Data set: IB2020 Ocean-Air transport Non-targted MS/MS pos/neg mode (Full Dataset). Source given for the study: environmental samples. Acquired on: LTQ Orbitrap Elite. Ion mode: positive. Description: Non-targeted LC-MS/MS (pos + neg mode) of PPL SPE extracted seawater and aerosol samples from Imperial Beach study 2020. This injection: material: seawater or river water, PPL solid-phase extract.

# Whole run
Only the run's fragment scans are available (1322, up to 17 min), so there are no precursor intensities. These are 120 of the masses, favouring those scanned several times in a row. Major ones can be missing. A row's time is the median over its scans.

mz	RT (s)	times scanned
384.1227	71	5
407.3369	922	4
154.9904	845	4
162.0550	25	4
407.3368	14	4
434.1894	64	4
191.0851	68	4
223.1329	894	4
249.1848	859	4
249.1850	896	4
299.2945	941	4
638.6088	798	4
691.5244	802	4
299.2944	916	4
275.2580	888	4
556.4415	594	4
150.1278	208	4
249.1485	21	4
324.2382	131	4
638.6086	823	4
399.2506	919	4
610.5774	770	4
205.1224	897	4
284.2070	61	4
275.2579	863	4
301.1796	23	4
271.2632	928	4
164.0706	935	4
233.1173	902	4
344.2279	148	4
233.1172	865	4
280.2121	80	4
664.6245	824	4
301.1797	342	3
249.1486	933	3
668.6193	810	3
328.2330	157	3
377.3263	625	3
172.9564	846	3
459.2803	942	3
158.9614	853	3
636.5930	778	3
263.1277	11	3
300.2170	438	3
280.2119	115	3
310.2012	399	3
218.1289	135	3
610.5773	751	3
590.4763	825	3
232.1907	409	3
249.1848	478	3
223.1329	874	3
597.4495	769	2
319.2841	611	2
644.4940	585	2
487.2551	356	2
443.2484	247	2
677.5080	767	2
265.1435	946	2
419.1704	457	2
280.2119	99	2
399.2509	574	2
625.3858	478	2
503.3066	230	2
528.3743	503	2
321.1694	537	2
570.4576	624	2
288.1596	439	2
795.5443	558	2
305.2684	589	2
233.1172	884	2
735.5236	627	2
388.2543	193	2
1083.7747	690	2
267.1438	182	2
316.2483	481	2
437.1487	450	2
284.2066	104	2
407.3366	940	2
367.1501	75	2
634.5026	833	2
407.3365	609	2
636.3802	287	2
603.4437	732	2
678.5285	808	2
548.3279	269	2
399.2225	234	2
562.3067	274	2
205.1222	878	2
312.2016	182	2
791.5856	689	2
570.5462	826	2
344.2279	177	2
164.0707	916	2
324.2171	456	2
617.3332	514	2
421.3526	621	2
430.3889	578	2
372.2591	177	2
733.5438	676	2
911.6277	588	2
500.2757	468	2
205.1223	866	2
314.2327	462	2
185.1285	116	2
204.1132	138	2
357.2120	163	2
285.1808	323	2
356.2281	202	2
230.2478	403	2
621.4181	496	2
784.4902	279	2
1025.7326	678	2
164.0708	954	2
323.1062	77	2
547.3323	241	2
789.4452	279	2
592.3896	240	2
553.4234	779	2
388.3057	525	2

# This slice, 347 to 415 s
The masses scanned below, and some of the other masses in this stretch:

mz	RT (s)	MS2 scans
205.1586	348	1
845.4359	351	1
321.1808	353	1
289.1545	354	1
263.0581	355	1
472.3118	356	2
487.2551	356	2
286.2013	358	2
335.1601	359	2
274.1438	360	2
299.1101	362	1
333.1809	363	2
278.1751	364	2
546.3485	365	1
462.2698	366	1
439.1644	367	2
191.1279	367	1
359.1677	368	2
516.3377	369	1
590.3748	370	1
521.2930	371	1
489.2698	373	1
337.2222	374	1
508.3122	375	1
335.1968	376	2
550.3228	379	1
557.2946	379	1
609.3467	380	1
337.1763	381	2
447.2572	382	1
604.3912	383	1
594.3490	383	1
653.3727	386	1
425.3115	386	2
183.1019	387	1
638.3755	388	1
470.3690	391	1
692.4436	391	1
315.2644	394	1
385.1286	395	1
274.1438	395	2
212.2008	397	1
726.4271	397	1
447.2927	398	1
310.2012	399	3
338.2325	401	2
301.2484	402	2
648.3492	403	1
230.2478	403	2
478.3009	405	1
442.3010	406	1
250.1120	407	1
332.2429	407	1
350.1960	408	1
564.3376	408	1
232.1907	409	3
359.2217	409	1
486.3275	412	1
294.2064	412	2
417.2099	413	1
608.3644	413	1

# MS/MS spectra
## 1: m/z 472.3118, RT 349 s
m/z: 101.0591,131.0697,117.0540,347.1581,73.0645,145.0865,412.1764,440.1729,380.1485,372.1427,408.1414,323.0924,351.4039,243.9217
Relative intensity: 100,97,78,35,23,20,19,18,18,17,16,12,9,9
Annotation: Ion formula probably C21H46NO10+.
Peak formulas, by exact mass: 73.0645 C4H9O+; 101.0591 C5H9O2+; 117.0540 C5H9O3+; 131.0697 C6H11O3+

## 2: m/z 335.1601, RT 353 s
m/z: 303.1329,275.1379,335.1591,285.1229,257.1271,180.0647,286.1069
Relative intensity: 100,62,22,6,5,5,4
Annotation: Likely formula C17H22N2O5 ([M+H]+, ion C17H23N2O5+).
Peak formulas, by exact mass: 180.0647 C9H10NO3+ (C8H13NO2 lost); 257.1271 C15H17N2O2+ (C2H6O3 lost); 275.1379 C15H19N2O3+ (C2H4O2 lost); 285.1229 C16H17N2O3+; 286.1069 C16H16NO4+; 303.1329 C16H19N2O4+ (CH4O lost); 335.1591 precursor

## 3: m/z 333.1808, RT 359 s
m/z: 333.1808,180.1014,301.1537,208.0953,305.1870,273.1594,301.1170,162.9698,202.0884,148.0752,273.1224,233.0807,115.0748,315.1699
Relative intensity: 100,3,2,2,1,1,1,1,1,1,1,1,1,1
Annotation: The ion is C18H25N2O4+.
Peak formulas, by exact mass: 115.0748 C6H11O2+; 148.0752 C9H10NO+ (C9H15NO3 lost); 180.1014 C10H14NO2+ (C8H11NO2 lost); 208.0953 C11H14NO3+ (C7H11NO lost); 233.0807 C13H13O4+ (C5H12N2 lost); 273.1224 C15H17N2O3+ (C3H8O lost); 273.1594 C16H21N2O2+ (C2H4O2 lost); 301.1537 C17H21N2O3+ (CH4O lost); 315.1699 C18H23N2O3+ (H2O lost); 333.1808 precursor

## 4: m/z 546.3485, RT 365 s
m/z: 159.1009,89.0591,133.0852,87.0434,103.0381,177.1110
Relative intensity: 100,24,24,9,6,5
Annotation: Likely formula C24H48O12 ([M+NH4]+, ion C24H52NO12+). Class: Carboxylic acids and derivatives.
Candidates for C24H48O12 [M+NH4]+, with the chance of each: CCCCOC(=O)COCCOCCOCCOCCOCCOCCOCCOCCOCCO (in silico), p=0.10; other, p=0.90
Peak formulas, by exact mass: 87.0434 C4H7O2+; 89.0591 C4H9O2+; 103.0381 C4H7O3+; 133.0852 C6H13O3+; 159.1009 C8H15O3+; 177.1110 C8H17O4+

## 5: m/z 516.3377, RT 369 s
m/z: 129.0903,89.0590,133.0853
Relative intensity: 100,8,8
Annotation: Likely formula C23H46O11 ([M+NH4]+, ion C23H50NO11+).
Peak formulas, by exact mass: 89.0590 C4H9O2+; 129.0903 C7H13O2+; 133.0853 C6H13O3+

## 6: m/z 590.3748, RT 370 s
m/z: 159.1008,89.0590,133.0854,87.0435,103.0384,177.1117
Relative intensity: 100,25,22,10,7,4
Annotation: Likely formula C26H52O13 ([M+NH4]+, ion C26H56NO13+).
Candidates for C26H52O13 [M+NH4]+, with the chance of each: CCCCOC(=O)COCCOCCOCCOCCOCCOCCOCCOCCOCCOCCO (in silico), p=0.14; other, p=0.86
Peak formulas, by exact mass: 87.0435 C4H7O2+; 89.0590 C4H9O2+; 103.0384 C4H7O3+; 133.0854 C6H13O3+; 159.1008 C8H15O3+; 177.1117 C8H17O4+

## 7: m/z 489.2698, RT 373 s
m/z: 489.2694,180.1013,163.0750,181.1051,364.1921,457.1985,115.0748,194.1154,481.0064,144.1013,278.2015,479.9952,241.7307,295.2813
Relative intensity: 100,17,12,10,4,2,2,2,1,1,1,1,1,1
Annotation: Low-mass fragments fit 144.1013 C7H14NO2+, 115.0748 C6H11O2+.

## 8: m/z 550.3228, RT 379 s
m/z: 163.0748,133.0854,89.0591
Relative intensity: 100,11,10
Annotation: Likely formula C26H44O11 ([M+NH4]+, ion C26H48NO11+).
Candidates for C26H44O11 [M+NH4]+, with the chance of each: O=C(Cc1ccccc1)OCCOCCOCCOCCOCCOCCOCCOCCOCCO (in silico), p=0.21; other, p=0.79
Peak formulas, by exact mass: 89.0591 C4H9O2+; 133.0854 C6H13O3+; 163.0748 C10H11O2+

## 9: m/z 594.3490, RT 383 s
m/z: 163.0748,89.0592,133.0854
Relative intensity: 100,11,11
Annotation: Likely formula C28H48O12 ([M+NH4]+, ion C28H52NO12+). Class: Benzene and substituted derivatives.
Candidates for C28H48O12 [M+NH4]+, with the chance of each: O=C(Cc1ccccc1)OCCOCCOCCOCCOCCOCCOCCOCCOCCOCCO (in silico), p=0.21; O=C(CCOCCOCCOCCOCCOCCOCCOCCOCCOCCO)OCc1ccccc1, p=0.04; other, p=0.75
Peak formulas, by exact mass: 89.0592 C4H9O2+; 133.0854 C6H13O3+; 163.0748 C10H11O2+

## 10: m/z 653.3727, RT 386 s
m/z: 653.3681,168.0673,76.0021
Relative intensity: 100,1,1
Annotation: Ion formula probably C29H58NaO14+. This ion alone may not settle the call.

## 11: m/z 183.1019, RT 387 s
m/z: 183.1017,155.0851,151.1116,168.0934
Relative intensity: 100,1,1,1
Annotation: The ion is C10H15O3+. This scan alone may not settle the call.

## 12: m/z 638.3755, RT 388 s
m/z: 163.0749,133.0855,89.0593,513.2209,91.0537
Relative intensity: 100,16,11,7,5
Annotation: Likely formula C30H52O13 ([M+NH4]+, ion C30H56NO13+). Class: Benzene and substituted derivatives.
Candidates for C30H52O13 [M+NH4]+, with the chance of each: O=C(Cc1ccccc1)OCCOCCOCCOCCOCCOCCOCCOCCOCCOCCOCCO (in silico), p=0.18; other, p=0.82
Peak formulas, by exact mass: 89.0593 C4H9O2+; 91.0537 C7H7+; 133.0855 C6H13O3+; 163.0749 C10H11O2+

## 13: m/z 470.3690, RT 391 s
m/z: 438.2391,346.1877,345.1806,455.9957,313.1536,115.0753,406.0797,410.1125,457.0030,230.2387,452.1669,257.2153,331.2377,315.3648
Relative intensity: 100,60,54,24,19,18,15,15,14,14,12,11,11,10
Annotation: The ion is C23H52NO8+. This scan alone may not settle the call.

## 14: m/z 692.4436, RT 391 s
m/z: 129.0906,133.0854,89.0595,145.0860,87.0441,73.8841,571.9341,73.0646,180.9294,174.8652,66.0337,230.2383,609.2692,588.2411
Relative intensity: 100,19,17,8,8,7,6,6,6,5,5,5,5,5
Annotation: Likely formula C31H62O15 ([M+NH4]+, ion C31H66NO15+).
Candidates for C31H62O15 [M+NH4]+, with the chance of each: CCC(C)C(=O)OCCOCCOCCOCCOCCOCCOCCOCCOCCOCCOCCOCCOCCO (in silico), p=0.05; CCCCC(=O)OCCOCCOCCOCCOCCOCCOCCOCCOCCOCCOCCOCCOCCO (in silico), p=0.04; CC(C)CC(=O)OCCOCCOCCOCCOCCOCCOCCOCCOCCOCCOCCOCCOCCO (in silico), p=0.03; other, p=0.88
Peak formulas, by exact mass: 73.0646 C4H9O+; 87.0441 C4H7O2+; 89.0595 C4H9O2+; 129.0906 C7H13O2+; 133.0854 C6H13O3+; 145.0860 C7H13O3+

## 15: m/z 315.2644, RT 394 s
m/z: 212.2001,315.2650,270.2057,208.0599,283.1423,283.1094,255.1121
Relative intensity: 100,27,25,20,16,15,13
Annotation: Ion formula probably C17H35N2O3+. This scan alone may not settle the call.
Peak formulas, by exact mass: 212.2001 C13H26NO+ (C4H9NO2 lost); 270.2057 C15H28NO3+ (C2H7N lost); 315.2650 precursor

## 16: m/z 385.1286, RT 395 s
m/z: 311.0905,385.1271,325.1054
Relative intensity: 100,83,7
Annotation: Likely formula C21H20O7 ([M+H]+, ion C21H21O7+).
Peak formulas, by exact mass: 311.0905 C18H15O5+ (C3H6O2 lost); 325.1054 C19H17O5+ (C2H4O2 lost); 385.1271 precursor

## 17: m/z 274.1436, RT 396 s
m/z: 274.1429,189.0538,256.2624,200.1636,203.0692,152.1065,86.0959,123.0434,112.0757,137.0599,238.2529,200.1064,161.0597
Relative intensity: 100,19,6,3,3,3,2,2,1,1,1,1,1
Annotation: Tentatively O=C(C=CC=Cc1ccc(O)c(O)c1)N1CCCCC1 (C16H19NO3, [M+H]+).
Candidates for C16H19NO3 [M+H]+, with the chance of each: O=C(C=CC=Cc1ccc(O)c(O)c1)N1CCCCC1, p=0.60; other, p=0.40
Peak formulas, by exact mass: 86.0959 C5H12N+ (C11H8O3 lost); 112.0757 C6H10NO+ (C10H10O2 lost); 123.0434 C7H7O2+ (C9H13NO lost); 137.0599 C8H9O2+ (C8H11NO lost); 152.1065 C9H14NO+ (C7H6O2 lost); 161.0597 C10H9O2+ (C6H11NO lost); 189.0538 C11H9O3+ (C5H11N lost); 200.1064 C13H14NO+ (C3H6O2 lost); 203.0692 C12H11O3+ (C4H9N lost); 274.1429 precursor

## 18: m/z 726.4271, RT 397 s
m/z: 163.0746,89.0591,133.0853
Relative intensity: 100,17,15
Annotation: Ion formula probably C32H65NNaO15+. This ion alone may not settle the call.
Peak formulas, by exact mass: 89.0591 C4H9O2+; 133.0853 C6H13O3+; 163.0746 C10H11O2+

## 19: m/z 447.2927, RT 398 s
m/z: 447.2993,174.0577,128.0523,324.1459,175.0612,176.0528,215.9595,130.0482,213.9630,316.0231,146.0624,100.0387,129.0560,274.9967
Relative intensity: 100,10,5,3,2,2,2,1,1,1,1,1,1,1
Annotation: Low-mass fragments fit 100.0387 C4H6NO2+.

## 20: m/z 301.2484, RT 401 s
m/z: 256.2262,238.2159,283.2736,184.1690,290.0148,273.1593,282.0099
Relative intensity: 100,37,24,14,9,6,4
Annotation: [M+H]+ of C16H32N2O3; a weak lead is CCCCCCCCCCCNC(CCC(N)=O)C(=O)O or something close to it.
Candidates for C16H32N2O3 [M+H]+, with the chance of each: CCCCCCCCCCCNC(CCC(N)=O)C(=O)O, p=0.35; CCCCCCCCCNCC(=O)NC(C(=O)O)C(C)C, p=0.07; other, p=0.58
Peak formulas, by exact mass: 184.1690 C11H22NO+ (C5H11NO2 lost); 238.2159 C15H28NO+ (CH5NO2 lost); 256.2262 C15H30NO2+ (CH3NO lost)

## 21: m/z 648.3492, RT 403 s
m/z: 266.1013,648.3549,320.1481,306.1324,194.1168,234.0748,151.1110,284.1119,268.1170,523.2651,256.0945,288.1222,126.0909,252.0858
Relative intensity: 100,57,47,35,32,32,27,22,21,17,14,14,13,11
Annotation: Low-mass fragments fit 151.1110 C10H15O+, 126.0909 C7H12NO+. Candidate ion formulas, none certain: C33H50N3O10+ 0.32; C34H54N3O5S2+ 0.09.

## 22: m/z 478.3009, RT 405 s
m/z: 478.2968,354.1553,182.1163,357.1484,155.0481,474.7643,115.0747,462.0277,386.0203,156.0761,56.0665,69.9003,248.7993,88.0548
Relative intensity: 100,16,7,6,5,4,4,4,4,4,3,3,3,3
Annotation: The ion is C23H44NO9+. This scan alone may not settle the call.

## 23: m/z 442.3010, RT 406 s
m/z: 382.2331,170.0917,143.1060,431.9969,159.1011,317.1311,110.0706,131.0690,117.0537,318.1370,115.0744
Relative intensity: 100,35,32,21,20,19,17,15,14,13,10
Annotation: Ion formula probably C20H44NO9+. This spectrum alone may not be enough to confirm it.

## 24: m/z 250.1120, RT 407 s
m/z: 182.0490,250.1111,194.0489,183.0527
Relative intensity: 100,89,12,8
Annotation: Tentatively N-(3-methylbut-2-enyl)-2-methylsulfanyl-7H-purin-6-amine, CSc1nc(NCC=C(C)C)c2[nH]cnc2n1 (C11H15N5S, [M+H]+).
Candidates for C11H15N5S [M+H]+, with the chance of each: N-(3-methylbut-2-enyl)-2-methylsulfanyl-7H-purin-6-amine, CSc1nc(NCC=C(C)C)c2[nH]cnc2n1, p=0.62; other, p=0.38
Peak formulas, by exact mass: 182.0490 C6H8N5S+ (C5H8 lost); 194.0489 C7H8N5S+ (C4H8 lost); 250.1111 precursor

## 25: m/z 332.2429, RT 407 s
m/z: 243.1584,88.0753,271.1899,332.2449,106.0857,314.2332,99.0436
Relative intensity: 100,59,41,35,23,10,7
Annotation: Likely formula C17H33NO5 ([M+H]+, ion C17H34NO5+).
Candidates for C17H33NO5 [M+H]+, with the chance of each: O=C(O)CCCCCCCCCCCC(=O)OCCNCCO (in silico), p=0.21; other, p=0.79
Peak formulas, by exact mass: 88.0753 C4H10NO+; 99.0436 C5H7O2+; 106.0857 C4H12NO2+; 243.1584 C13H23O4+ (C4H11NO lost); 271.1899 C15H27O4+ (C2H7NO lost); 332.2449 precursor

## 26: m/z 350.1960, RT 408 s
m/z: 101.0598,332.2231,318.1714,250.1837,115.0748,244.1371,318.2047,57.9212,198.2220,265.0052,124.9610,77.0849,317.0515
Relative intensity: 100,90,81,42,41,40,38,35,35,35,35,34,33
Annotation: Ion formula probably C19H28NO5+. This scan alone may not settle the call.

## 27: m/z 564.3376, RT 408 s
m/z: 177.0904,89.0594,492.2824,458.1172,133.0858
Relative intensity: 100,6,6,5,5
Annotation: Low-mass fragments fit 133.0858 C6H13O3+, 89.0594 C4H9O2+. Candidate ion formulas, none certain: C27H50NO11+ 0.40.

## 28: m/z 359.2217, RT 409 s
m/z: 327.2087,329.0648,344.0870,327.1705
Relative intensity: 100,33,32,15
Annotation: The ion is C22H31O4+. This scan alone may not settle the call.

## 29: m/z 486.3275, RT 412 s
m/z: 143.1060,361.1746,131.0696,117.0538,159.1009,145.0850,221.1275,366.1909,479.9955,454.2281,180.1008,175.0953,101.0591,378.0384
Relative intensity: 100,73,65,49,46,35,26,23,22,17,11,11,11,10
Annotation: Likely formula C22H44O10 ([M+NH4]+, ion C22H48NO10+). This scan alone may not settle the call.
Candidates for C22H44O10 [M+NH4]+, with the chance of each: CCCCCC(=O)OCCOCCOCCOCCOCCOCCOCCOCCO, p=0.46; other, p=0.54
Peak formulas, by exact mass: 101.0591 C5H9O2+; 117.0538 C5H9O3+; 131.0696 C6H11O3+; 143.1060 C8H15O2+; 145.0850 C7H13O3+; 159.1009 C8H15O3+; 175.0953 C8H15O4+; 180.1008 C10H14NO2+

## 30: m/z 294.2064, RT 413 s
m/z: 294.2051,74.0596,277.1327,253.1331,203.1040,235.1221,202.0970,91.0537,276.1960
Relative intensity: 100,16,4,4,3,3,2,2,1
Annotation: Likely formula C17H27NO3 ([M+H]+, ion C17H28NO3+). This scan alone may not settle the call.
Candidates for C17H27NO3 [M+H]+, with the chance of each: C=C1CCCC2(C)CC3OC(=O)C(CNCCO)C3CC12 (in silico), p=0.15; other, p=0.85
Peak formulas, by exact mass: 74.0596 C3H8NO+; 91.0537 C7H7+; 294.2051 precursor

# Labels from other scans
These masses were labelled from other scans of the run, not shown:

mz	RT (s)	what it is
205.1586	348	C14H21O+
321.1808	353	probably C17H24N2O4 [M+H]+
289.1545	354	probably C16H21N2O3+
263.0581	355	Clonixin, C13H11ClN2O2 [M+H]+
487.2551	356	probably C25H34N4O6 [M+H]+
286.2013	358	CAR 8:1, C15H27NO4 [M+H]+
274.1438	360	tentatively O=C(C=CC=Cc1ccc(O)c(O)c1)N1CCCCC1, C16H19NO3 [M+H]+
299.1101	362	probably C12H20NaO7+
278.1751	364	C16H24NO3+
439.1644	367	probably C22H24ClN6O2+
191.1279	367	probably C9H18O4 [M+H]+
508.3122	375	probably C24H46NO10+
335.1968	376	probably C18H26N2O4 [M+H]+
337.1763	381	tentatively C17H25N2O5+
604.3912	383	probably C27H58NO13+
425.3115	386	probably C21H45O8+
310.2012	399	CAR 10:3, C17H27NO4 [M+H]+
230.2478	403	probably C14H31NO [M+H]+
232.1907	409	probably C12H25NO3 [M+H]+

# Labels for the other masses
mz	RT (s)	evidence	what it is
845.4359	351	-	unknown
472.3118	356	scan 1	tentatively C21H46NO10+
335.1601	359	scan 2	probably C17H22N2O5 [M+H]+
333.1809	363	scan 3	C18H25N2O4+
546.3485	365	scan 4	probably C24H48O12 [M+NH4]+
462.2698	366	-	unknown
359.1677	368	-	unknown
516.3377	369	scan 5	probably C23H46O11 [M+NH4]+
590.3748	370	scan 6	probably C26H52O13 [M+NH4]+
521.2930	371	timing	probably [M+Na]+ of the molecule that gives 516.3377 (C23H46O11)
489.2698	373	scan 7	unknown
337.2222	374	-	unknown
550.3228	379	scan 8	probably C26H44O11 [M+NH4]+
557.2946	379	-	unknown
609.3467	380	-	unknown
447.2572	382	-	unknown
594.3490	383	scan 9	probably C28H48O12 [M+NH4]+
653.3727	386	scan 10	tentatively C29H58NaO14+
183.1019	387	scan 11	probably C10H15O3+
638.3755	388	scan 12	probably C30H52O13 [M+NH4]+
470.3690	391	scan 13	probably C23H52NO8+
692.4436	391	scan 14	probably C31H62O15 [M+NH4]+
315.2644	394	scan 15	tentatively C17H35N2O3+
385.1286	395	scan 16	probably C21H20O7 [M+H]+
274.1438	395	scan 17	tentatively O=C(C=CC=Cc1ccc(O)c(O)c1)N1CCCCC1, C16H19NO3 [M+H]+
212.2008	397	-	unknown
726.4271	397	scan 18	tentatively C32H65NNaO15+
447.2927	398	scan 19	unknown
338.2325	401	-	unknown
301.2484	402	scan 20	tentatively CCCCCCCCCCCNC(CCC(N)=O)C(=O)O or an isomer, C16H32N2O3 [M+H]+
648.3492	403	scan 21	unknown
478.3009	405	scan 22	probably C23H44NO9+
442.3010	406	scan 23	tentatively C20H44NO9+
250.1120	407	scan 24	tentatively N-(3-methylbut-2-enyl)-2-methylsulfanyl-7H-purin-6-amine, C11H15N5S [M+H]+
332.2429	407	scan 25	probably C17H33NO5 [M+H]+
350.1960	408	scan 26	tentatively C19H28NO5+
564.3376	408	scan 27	unknown
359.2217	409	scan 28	probably C22H31O4+
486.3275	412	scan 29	probably C22H44O10 [M+NH4]+
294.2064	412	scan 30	probably C17H27NO3 [M+H]+
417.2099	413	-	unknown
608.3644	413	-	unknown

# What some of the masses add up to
- At 369 s, 2 masses probably come from one molecule, C23H46O11: 516.3377 [M+NH4]+ and 521.2930 [M+Na]+.